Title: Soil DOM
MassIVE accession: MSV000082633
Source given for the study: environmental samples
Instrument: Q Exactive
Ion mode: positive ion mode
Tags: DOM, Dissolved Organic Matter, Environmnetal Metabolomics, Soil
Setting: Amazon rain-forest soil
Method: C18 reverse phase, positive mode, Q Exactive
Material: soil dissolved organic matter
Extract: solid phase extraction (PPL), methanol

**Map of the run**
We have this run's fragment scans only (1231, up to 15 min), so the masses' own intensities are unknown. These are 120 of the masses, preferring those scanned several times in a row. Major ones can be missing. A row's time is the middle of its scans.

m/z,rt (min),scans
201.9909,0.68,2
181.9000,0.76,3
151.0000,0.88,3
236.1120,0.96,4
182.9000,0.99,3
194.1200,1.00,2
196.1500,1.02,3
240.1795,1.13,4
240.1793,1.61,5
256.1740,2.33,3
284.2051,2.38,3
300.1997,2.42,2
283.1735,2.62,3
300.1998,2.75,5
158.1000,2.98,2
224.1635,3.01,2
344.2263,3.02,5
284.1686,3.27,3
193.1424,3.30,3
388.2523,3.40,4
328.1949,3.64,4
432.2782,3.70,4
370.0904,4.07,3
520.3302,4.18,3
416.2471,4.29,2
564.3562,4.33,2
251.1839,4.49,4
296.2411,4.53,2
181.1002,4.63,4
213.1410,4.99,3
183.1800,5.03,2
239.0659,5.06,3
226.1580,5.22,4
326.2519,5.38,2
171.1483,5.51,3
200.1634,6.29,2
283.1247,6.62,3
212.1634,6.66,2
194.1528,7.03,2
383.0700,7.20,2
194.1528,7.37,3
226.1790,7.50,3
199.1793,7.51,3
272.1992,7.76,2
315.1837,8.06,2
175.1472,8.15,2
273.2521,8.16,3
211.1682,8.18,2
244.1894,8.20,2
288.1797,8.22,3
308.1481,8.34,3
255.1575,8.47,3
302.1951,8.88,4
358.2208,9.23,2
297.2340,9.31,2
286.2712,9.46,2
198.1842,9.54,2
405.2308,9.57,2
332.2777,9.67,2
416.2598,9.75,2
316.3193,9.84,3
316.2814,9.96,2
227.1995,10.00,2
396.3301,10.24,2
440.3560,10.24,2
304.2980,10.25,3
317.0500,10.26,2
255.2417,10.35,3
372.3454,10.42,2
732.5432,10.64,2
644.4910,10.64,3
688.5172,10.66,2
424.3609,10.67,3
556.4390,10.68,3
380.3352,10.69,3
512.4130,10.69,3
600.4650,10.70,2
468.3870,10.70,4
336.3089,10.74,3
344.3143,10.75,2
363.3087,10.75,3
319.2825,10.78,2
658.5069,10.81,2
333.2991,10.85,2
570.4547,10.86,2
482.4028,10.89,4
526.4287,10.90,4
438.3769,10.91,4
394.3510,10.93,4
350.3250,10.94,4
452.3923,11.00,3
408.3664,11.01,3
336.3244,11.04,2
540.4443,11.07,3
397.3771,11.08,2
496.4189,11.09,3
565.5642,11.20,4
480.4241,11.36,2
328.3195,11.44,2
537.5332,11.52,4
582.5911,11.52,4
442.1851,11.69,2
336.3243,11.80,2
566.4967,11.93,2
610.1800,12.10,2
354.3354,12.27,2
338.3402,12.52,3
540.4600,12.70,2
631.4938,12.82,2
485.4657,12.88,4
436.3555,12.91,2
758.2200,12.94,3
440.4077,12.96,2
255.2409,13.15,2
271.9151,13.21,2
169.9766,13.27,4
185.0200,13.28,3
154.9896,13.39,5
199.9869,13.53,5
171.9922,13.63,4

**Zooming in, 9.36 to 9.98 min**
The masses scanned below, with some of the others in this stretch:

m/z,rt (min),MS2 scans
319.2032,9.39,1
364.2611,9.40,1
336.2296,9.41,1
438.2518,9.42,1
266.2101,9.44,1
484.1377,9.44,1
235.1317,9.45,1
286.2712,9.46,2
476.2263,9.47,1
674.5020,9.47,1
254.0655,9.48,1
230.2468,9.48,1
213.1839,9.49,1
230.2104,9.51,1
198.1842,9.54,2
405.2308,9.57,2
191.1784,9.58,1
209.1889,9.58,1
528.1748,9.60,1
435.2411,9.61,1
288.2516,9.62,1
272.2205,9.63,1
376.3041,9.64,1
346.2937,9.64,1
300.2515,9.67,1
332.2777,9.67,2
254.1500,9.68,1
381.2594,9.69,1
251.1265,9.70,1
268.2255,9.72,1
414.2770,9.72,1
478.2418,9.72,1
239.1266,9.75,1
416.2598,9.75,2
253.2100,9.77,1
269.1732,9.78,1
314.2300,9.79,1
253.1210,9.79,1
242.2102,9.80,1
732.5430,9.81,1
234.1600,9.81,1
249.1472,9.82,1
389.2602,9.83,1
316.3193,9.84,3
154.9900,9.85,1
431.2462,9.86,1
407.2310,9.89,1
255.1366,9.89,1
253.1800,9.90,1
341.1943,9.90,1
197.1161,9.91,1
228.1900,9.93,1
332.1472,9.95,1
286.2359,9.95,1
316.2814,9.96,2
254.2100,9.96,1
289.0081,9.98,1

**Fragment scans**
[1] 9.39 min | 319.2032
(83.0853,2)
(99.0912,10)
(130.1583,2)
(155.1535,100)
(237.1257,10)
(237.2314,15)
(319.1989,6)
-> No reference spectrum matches. Candidate ion formulas, none certain: C15H31N2O3S+ 0.46. Fragments with one fitting formula: 155.1535 C9H19N2+, 99.0912 C5H11N2+.

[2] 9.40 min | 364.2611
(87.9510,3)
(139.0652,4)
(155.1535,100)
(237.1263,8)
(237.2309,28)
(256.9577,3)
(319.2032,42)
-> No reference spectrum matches. Formula: undetermined. Precursor loses C2H7N to 319.2032. Fragments with one fitting formula: 155.1535 C9H19N2+.

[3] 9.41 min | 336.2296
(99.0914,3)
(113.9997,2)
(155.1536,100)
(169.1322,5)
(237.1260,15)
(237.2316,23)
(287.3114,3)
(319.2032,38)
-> Best ion formula, uncertain: C15H34N3O3S+.
Peaks: 155.1536 C9H19N2+ | 169.1322 C9H17N2O+ | 237.1260 C9H21N2O3S+ | 237.2316 C15H29N2+ | 319.2032 C15H31N2O3S+

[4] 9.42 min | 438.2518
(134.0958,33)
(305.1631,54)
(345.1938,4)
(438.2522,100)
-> C29H32N3O+; most likely C29H31N3O as [M+H]+. No structure assigned.
Peaks: 134.0958 C9H12N+ | 305.1631 C20H21N2O+ | 345.1938 C23H25N2O+ | 438.2522 C29H32N3O+ precursor

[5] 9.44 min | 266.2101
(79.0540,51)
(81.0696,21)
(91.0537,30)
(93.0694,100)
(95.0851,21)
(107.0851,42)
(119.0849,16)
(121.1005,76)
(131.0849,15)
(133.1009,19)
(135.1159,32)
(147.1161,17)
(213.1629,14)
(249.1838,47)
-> The ion is C16H28NO2+.
Peaks: 79.0540 C6H7+ | 81.0696 C6H9+ | 91.0537 C7H7+ | 93.0694 C7H9+ | 95.0851 C7H11+ | 107.0851 C8H11+ | 119.0849 C9H11+ | 121.1005 C9H13+ | 131.0849 C10H11+ | 133.1009 C10H13+ | 135.1159 C10H15+ | 147.1161 C11H15+ | 213.1629 C16H21+ | 249.1838 C16H25O2+

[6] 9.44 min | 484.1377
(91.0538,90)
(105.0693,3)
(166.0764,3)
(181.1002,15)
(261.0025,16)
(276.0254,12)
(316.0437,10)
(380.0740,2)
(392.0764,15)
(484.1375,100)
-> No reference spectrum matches. Candidate ion formulas, none certain: C28H22NO7+ 0.57; C23H27NNaO7S+ 0.12. If right, neutral C28H21NO7, [M+H]+. If C28H22NO7+: fragment formulas: 392.0764 C21H14NO7+, 316.0437 C15H10NO7+, 181.1002 C14H13+, 91.0538 C7H7+.

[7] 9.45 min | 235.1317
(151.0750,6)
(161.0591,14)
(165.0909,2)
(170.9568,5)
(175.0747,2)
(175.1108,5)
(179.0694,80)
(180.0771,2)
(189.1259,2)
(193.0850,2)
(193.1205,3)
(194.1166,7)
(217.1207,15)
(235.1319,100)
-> The ion is C14H19O3+.
Peaks: 151.0750 C9H11O2+ | 161.0591 C10H9O2+ | 175.1108 C12H15O+ | 179.0694 C10H11O3+ | 217.1207 C14H17O2+ | 235.1319 C14H19O3+ precursor

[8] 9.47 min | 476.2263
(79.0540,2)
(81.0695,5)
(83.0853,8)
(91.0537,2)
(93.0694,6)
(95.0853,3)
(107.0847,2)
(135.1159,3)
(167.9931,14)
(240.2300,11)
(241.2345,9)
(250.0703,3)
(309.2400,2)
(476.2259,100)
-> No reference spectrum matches. Formula: undetermined. Fragments with one fitting formula: 135.1159 C10H15+, 107.0847 C8H11+, 95.0853 C7H11+, 93.0694 C7H9+, 91.0537 C7H7+, 83.0853 C6H11+, 81.0695 C6H9+, 79.0540 C6H7+.

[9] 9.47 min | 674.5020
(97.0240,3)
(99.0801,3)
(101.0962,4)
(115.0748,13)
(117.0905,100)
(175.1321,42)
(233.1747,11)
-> Likely PPG (11), CC(O)COC(C)COC(C)COC(C)COC(C)COC(C)COC(C)COC(C)COC(C)COC(C)COC(C)CO (C33H68O12, [M+NH4]+). Class: Organooxygen compounds.
Peaks: 101.0962 C6H13O+ | 115.0748 C6H11O2+ | 117.0905 C6H13O2+ | 175.1321 C9H19O3+ | 233.1747 C12H25O4+
Possible structures for C33H68O12 [M+NH4]+ (probability): PPG (11), CC(O)COC(C)COC(C)COC(C)COC(C)COC(C)COC(C)COC(C)COC(C)COC(C)COC(C)CO (71%) | none of these (29%)

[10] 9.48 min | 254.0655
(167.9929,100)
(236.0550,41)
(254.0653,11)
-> C12H16NOS2+; most likely C12H15NOS2 as [M+H]+. No structure assigned. Class: Benzothiazoles.
Peaks: 167.9929 C7H6NS2+ | 236.0550 C12H14NS2+ | 254.0653 C12H16NOS2+ precursor
Possible structures for C12H15NOS2 [M+H]+ (probability): 1-(1,3-benzothiazol-2-ylsulfanyl)pentan-2-ol, CCCC(O)CSc1nc2ccccc2s1 (41%) | 1-(1,3-benzothiazol-2-ylsulfanyl)-2-methylbutan-2-ol, CCC(C)(O)CSc1nc2ccccc2s1 (6%) | none of these (53%)

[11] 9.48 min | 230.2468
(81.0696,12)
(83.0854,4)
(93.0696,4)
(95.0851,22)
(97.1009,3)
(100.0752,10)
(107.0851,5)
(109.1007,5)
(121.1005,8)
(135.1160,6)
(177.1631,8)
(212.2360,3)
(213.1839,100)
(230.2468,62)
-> Best ion formula, uncertain: C14H32NO+.

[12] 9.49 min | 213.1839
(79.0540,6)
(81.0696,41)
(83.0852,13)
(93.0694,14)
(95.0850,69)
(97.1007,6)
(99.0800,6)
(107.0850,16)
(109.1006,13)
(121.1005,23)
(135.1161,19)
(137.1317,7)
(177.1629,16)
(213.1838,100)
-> The ion is C13H25O2+.
Peaks: 79.0540 C6H7+ | 81.0696 C6H9+ | 83.0852 C6H11+ | 93.0694 C7H9+ | 95.0850 C7H11+ | 97.1007 C7H13+ | 99.0800 C6H11O+ | 107.0850 C8H11+ | 109.1006 C8H13+ | 135.1161 C10H15+ | 137.1317 C10H17+ | 177.1629 C13H21+ | 213.1838 C13H25O2+ precursor

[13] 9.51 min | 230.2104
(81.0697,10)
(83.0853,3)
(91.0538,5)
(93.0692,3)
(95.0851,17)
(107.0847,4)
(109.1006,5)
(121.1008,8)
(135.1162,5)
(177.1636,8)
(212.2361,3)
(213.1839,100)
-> C13H28NO2+; most likely C13H24O2 as [M+NH4]+. No structure assigned. Class: Organooxygen compounds.
Peaks: 81.0697 C6H9+ | 91.0538 C7H7+ | 95.0851 C7H11+ | 109.1006 C8H13+ | 121.1008 C9H13+ | 135.1162 C10H15+ | 177.1636 C13H21+ | 213.1839 C13H25O2+
Possible structures for C13H24O2 [M+NH4]+ (probability): 11-methyldodecane-2,10-dione, CC(=O)CCCCCCCC(=O)C(C)C (8%) | tridecane-2,12-dione, CC(=O)CCCCCCCCCC(C)=O (5%) | none of these (87%)

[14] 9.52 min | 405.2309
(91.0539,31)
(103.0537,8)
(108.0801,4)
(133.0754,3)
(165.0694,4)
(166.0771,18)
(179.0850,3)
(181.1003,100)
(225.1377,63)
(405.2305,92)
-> Best ion formula, uncertain: C29H29N2+. A better scan would help confirm this.
Peaks: 91.0539 C7H7+ | 103.0537 C8H7+ | 166.0771 C13H10+• | 181.1003 C14H13+ | 225.1377 C15H17N2+ | 405.2305 C29H29N2+ precursor

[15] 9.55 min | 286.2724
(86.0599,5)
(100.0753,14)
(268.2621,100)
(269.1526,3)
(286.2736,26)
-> C17H36NO2+; most likely C17H35NO2 as [M+H]+. No structure assigned.
Peaks: 86.0599 C4H8NO+ | 100.0753 C5H10NO+ | 268.2621 C17H34NO+ | 286.2736 C17H36NO2+ precursor

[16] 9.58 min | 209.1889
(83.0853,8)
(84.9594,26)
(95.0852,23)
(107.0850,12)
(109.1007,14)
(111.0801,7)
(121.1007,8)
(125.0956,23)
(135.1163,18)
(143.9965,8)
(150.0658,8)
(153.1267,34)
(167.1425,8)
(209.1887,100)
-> The ion is C14H25O+.
Peaks: 83.0853 C6H11+ | 95.0852 C7H11+ | 107.0850 C8H11+ | 109.1007 C8H13+ | 111.0801 C7H11O+ | 121.1007 C9H13+ | 125.0956 C8H13O+ | 135.1163 C10H15+ | 153.1267 C10H17O+ | 167.1425 C11H19O+ | 209.1887 C14H25O+ precursor

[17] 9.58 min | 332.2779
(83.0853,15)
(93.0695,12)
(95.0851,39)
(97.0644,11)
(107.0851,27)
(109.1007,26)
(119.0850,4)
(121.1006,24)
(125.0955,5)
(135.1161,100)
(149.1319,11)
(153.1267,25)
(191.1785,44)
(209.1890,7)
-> C18H38NO4+; most likely C18H34O4 as [M+NH4]+. No structure assigned.
Peaks: 83.0853 C6H11+ | 93.0695 C7H9+ | 95.0851 C7H11+ | 97.0644 C6H9O+ | 107.0851 C8H11+ | 109.1007 C8H13+ | 119.0850 C9H11+ | 121.1006 C9H13+ | 125.0955 C8H13O+ | 135.1161 C10H15+ | 149.1319 C11H17+ | 153.1267 C10H17O+
Possible structures for C18H34O4 [M+NH4]+ (probability): CC(C)CC(C)(C#CC(C)(CC(C)C)OCCO)OCCO (29%) | none of these (71%)

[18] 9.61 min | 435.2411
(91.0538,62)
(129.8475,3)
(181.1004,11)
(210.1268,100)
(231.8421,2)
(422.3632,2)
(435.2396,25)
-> C30H31N2O+; most likely C30H30N2O as [M+H]+. No structure assigned.
Peaks: 91.0538 C7H7+ | 181.1004 C14H13+ | 210.1268 C15H16N+ | 435.2396 C30H31N2O+ precursor
Possible structures for C30H30N2O [M+H]+ (probability): N,N-dibenzyl-2-(dibenzylamino)acetamide, O=C(CN(Cc1ccccc1)Cc1ccccc1)N(Cc1ccccc1)Cc1ccccc1 (10%) | none of these (90%)

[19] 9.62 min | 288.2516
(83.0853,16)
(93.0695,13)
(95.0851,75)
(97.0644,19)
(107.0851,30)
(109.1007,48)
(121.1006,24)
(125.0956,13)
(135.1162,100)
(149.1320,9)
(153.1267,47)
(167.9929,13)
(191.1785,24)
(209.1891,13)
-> C16H34NO3+; most likely C16H30O3 as [M+NH4]+. No structure assigned.
Peaks: 83.0853 C6H11+ | 93.0695 C7H9+ | 95.0851 C7H11+ | 97.0644 C6H9O+ | 107.0851 C8H11+ | 109.1007 C8H13+ | 121.1006 C9H13+ | 125.0956 C8H13O+ | 135.1162 C10H15+ | 149.1320 C11H17+ | 153.1267 C10H17O+ | 191.1785 C14H23+ | 209.1891 C14H25O+
Possible structures for C16H30O3 [M+NH4]+ (probability): 7-(2-hydroxyethoxy)-2,4,7,9-tetramethyldec-5-yn-4-ol, CC(C)CC(C)(O)C#CC(C)(CC(C)C)OCCO (17%) | none of these (83%)

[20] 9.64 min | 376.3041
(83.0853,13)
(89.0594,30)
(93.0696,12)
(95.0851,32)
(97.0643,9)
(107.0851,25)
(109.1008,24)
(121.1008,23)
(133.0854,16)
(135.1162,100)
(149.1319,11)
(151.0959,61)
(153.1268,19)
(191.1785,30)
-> C20H42NO5+; most likely C20H38O5 as [M+NH4]+. No structure assigned.
Peaks: 83.0853 C6H11+ | 93.0696 C7H9+ | 95.0851 C7H11+ | 97.0643 C6H9O+ | 107.0851 C8H11+ | 109.1008 C8H13+ | 121.1008 C9H13+ | 135.1162 C10H15+ | 149.1319 C11H17+ | 151.0959 C6H15O4+ | 153.1268 C10H17O+ | 191.1785 C14H23+

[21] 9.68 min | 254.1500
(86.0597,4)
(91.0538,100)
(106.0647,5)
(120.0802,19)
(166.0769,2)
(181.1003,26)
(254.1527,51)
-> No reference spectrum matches. Candidate ion formulas, none certain: C10H25NO4P+ 0.61. If C10H25NO4P+: fragments: 120.0802 C8H10N+, 106.0647 C7H8N+, 91.0538 C7H7+.

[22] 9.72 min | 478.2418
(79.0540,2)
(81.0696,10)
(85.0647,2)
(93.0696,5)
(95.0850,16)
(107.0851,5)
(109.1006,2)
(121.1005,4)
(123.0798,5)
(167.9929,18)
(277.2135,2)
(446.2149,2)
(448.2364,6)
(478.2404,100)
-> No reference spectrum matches. Formula: undetermined. Fragments with one fitting formula: 123.0798 C8H11O+, 121.1005 C9H13+, 109.1006 C8H13+, 107.0851 C8H11+, 95.0850 C7H11+, 93.0696 C7H9+, 85.0647 C5H9O+, 81.0696 C6H9+, 79.0540 C6H7+.

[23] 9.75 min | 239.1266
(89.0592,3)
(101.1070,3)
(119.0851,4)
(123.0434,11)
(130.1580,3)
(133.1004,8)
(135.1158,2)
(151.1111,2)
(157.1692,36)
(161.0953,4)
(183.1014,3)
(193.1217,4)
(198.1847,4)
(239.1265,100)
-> Best ion formula, uncertain: C13H19O4+.

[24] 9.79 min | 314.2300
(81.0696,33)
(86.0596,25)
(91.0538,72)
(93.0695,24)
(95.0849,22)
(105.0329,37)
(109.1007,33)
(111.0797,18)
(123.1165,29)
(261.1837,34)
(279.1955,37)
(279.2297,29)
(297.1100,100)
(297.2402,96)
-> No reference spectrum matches. Formula: undetermined. Fragments with one fitting formula: 109.1007 C8H13+, 95.0849 C7H11+, 93.0695 C7H9+, 91.0538 C7H7+, 86.0596 C4H8NO+, 81.0696 C6H9+.

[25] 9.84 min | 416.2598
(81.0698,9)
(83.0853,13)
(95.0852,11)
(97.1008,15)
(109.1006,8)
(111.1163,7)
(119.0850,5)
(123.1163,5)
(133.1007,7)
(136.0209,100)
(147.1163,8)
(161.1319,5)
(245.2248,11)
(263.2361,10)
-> Best ion formula, uncertain: C25H38NO2S+.
Peaks: 81.0698 C6H9+ | 83.0853 C6H11+ | 95.0852 C7H11+ | 97.1008 C7H13+ | 109.1006 C8H13+ | 111.1163 C8H15+ | 119.0850 C9H11+ | 123.1163 C9H15+ | 133.1007 C10H13+ | 136.0209 C7H6NS+ | 147.1163 C11H15+ | 161.1319 C12H17+ | 245.2248 C18H29+ | 263.2361 C18H31O+

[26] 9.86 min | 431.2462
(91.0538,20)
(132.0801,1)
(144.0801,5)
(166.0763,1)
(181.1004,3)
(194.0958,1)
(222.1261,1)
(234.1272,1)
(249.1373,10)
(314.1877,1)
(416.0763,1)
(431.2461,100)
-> The ion is C31H31N2+.
Peaks: 91.0538 C7H7+ | 144.0801 C10H10N+ | 181.1004 C14H13+ | 222.1261 C16H16N+ | 249.1373 C17H17N2+ | 314.1877 C23H24N+ | 431.2461 C31H31N2+ precursor

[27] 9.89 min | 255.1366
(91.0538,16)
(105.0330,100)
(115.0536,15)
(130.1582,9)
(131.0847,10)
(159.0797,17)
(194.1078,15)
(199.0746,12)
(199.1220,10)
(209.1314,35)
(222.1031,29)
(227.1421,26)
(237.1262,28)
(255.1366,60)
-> The ion is C17H19O2+.
Peaks: 91.0538 C7H7+ | 105.0330 C7H5O+ | 115.0536 C9H7+ | 131.0847 C10H11+ | 159.0797 C11H11O+ | 194.1078 C15H14+• | 199.0746 C13H11O2+ | 209.1314 C16H17+ | 222.1031 C16H14O+• | 227.1421 C16H19O+ | 237.1262 C17H17O+ | 255.1366 C17H19O2+ precursor

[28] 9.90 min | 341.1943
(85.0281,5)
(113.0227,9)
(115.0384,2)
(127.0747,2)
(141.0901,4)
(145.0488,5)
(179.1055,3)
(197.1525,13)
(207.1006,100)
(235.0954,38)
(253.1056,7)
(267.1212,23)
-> C18H29O6+; most likely C18H28O6 as [M+H]+. No structure assigned.
Peaks: 85.0281 C4H5O2+ | 113.0227 C5H5O3+ | 145.0488 C6H9O4+ | 197.1525 C12H21O2+ | 207.1006 C12H15O3+ | 253.1056 C13H17O5+ | 267.1212 C14H19O5+

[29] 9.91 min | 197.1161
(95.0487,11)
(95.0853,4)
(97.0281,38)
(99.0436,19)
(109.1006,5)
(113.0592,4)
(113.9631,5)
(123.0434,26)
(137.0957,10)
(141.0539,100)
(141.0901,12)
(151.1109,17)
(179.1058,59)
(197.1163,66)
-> The ion is C11H17O3+.
Peaks: 95.0487 C6H7O+ | 95.0853 C7H11+ | 97.0281 C5H5O2+ | 99.0436 C5H7O2+ | 109.1006 C8H13+ | 123.0434 C7H7O2+ | 137.0957 C9H13O+ | 141.0539 C7H9O3+ | 141.0901 C8H13O2+ | 151.1109 C10H15O+ | 179.1058 C11H15O2+ | 197.1163 C11H17O3+ precursor

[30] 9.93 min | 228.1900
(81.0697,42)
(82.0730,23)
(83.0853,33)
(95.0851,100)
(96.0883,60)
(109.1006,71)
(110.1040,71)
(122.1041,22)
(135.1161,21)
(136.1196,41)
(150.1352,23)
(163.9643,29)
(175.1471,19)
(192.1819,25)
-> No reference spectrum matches. Formula: undetermined.

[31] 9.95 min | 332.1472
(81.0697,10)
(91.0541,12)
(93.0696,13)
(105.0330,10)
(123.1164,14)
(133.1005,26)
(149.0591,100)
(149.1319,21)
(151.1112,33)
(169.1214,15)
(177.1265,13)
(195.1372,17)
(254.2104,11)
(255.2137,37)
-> The ion is C18H22NO5+.
Peaks: 81.0697 C6H9+ | 91.0541 C7H7+ | 93.0696 C7H9+ | 105.0330 C7H5O+ | 123.1164 C9H15+ | 133.1005 C10H13+ | 149.0591 C9H9O2+ | 149.1319 C11H17+ | 151.1112 C10H15O+ | 169.1214 C10H17O2+ | 177.1265 C12H17O+ | 195.1372 C12H19O2+

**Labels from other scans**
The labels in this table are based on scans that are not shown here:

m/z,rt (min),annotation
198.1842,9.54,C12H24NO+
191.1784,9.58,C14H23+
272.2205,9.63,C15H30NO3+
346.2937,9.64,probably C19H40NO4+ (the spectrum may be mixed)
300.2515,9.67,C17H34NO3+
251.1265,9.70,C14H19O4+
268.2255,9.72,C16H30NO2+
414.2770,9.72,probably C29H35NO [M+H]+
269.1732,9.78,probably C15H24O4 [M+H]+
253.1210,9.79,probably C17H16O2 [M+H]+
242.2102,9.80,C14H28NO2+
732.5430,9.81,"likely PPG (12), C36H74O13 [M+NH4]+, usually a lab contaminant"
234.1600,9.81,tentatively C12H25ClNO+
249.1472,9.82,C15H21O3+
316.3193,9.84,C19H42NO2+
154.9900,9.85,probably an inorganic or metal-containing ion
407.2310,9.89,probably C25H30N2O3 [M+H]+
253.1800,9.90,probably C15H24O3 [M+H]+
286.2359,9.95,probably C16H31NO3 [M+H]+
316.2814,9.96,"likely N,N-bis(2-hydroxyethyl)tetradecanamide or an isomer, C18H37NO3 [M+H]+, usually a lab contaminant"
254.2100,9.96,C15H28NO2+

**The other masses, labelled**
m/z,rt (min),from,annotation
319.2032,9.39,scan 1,not assigned
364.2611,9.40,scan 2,not assigned
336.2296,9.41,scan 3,tentatively C15H34N3O3S+
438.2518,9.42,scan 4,probably C29H31N3O [M+H]+
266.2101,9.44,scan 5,C16H28NO2+
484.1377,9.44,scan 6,not assigned
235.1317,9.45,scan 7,C14H19O3+
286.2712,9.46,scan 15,probably C17H35NO2 [M+H]+
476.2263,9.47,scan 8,not assigned
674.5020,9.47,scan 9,"likely PPG (11), C33H68O12 [M+NH4]+, usually a lab contaminant"
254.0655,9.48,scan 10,probably C12H15NOS2 [M+H]+
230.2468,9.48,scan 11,tentatively C14H32NO+
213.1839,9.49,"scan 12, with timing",probably [M+H]+ of the molecule that gives 230.2104 (C13H24O2)
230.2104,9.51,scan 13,probably C13H24O2 [M+NH4]+
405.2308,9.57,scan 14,tentatively C29H29N2+
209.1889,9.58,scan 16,C14H25O+
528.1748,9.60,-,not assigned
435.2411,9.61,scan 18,probably C30H30N2O [M+H]+
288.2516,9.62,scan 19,probably C16H30O3 [M+NH4]+
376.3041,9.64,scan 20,probably C20H38O5 [M+NH4]+
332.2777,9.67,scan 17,probably C18H34O4 [M+NH4]+
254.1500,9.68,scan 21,not assigned
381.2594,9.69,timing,probably [M+Na]+ of the molecule that gives 376.3041 (C20H38O5)
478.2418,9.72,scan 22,not assigned
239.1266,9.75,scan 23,tentatively C13H19O4+
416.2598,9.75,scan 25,tentatively C25H38NO2S+
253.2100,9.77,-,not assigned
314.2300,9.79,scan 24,not assigned
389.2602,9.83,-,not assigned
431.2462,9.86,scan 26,C31H31N2+
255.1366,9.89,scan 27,C17H19O2+
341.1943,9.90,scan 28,probably C18H28O6 [M+H]+
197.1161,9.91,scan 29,C11H17O3+
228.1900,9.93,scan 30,not assigned
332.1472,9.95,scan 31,C18H22NO5+
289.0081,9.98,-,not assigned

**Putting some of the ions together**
- At 9.51 min, 2 masses probably come from one molecule, C13H24O2: 230.2104 [M+NH4]+ and 213.1839 [M+H]+.
- At 9.64 min, 2 masses probably come from one molecule, C20H38O5: 376.3041 [M+NH4]+ and 381.2594 [M+Na]+.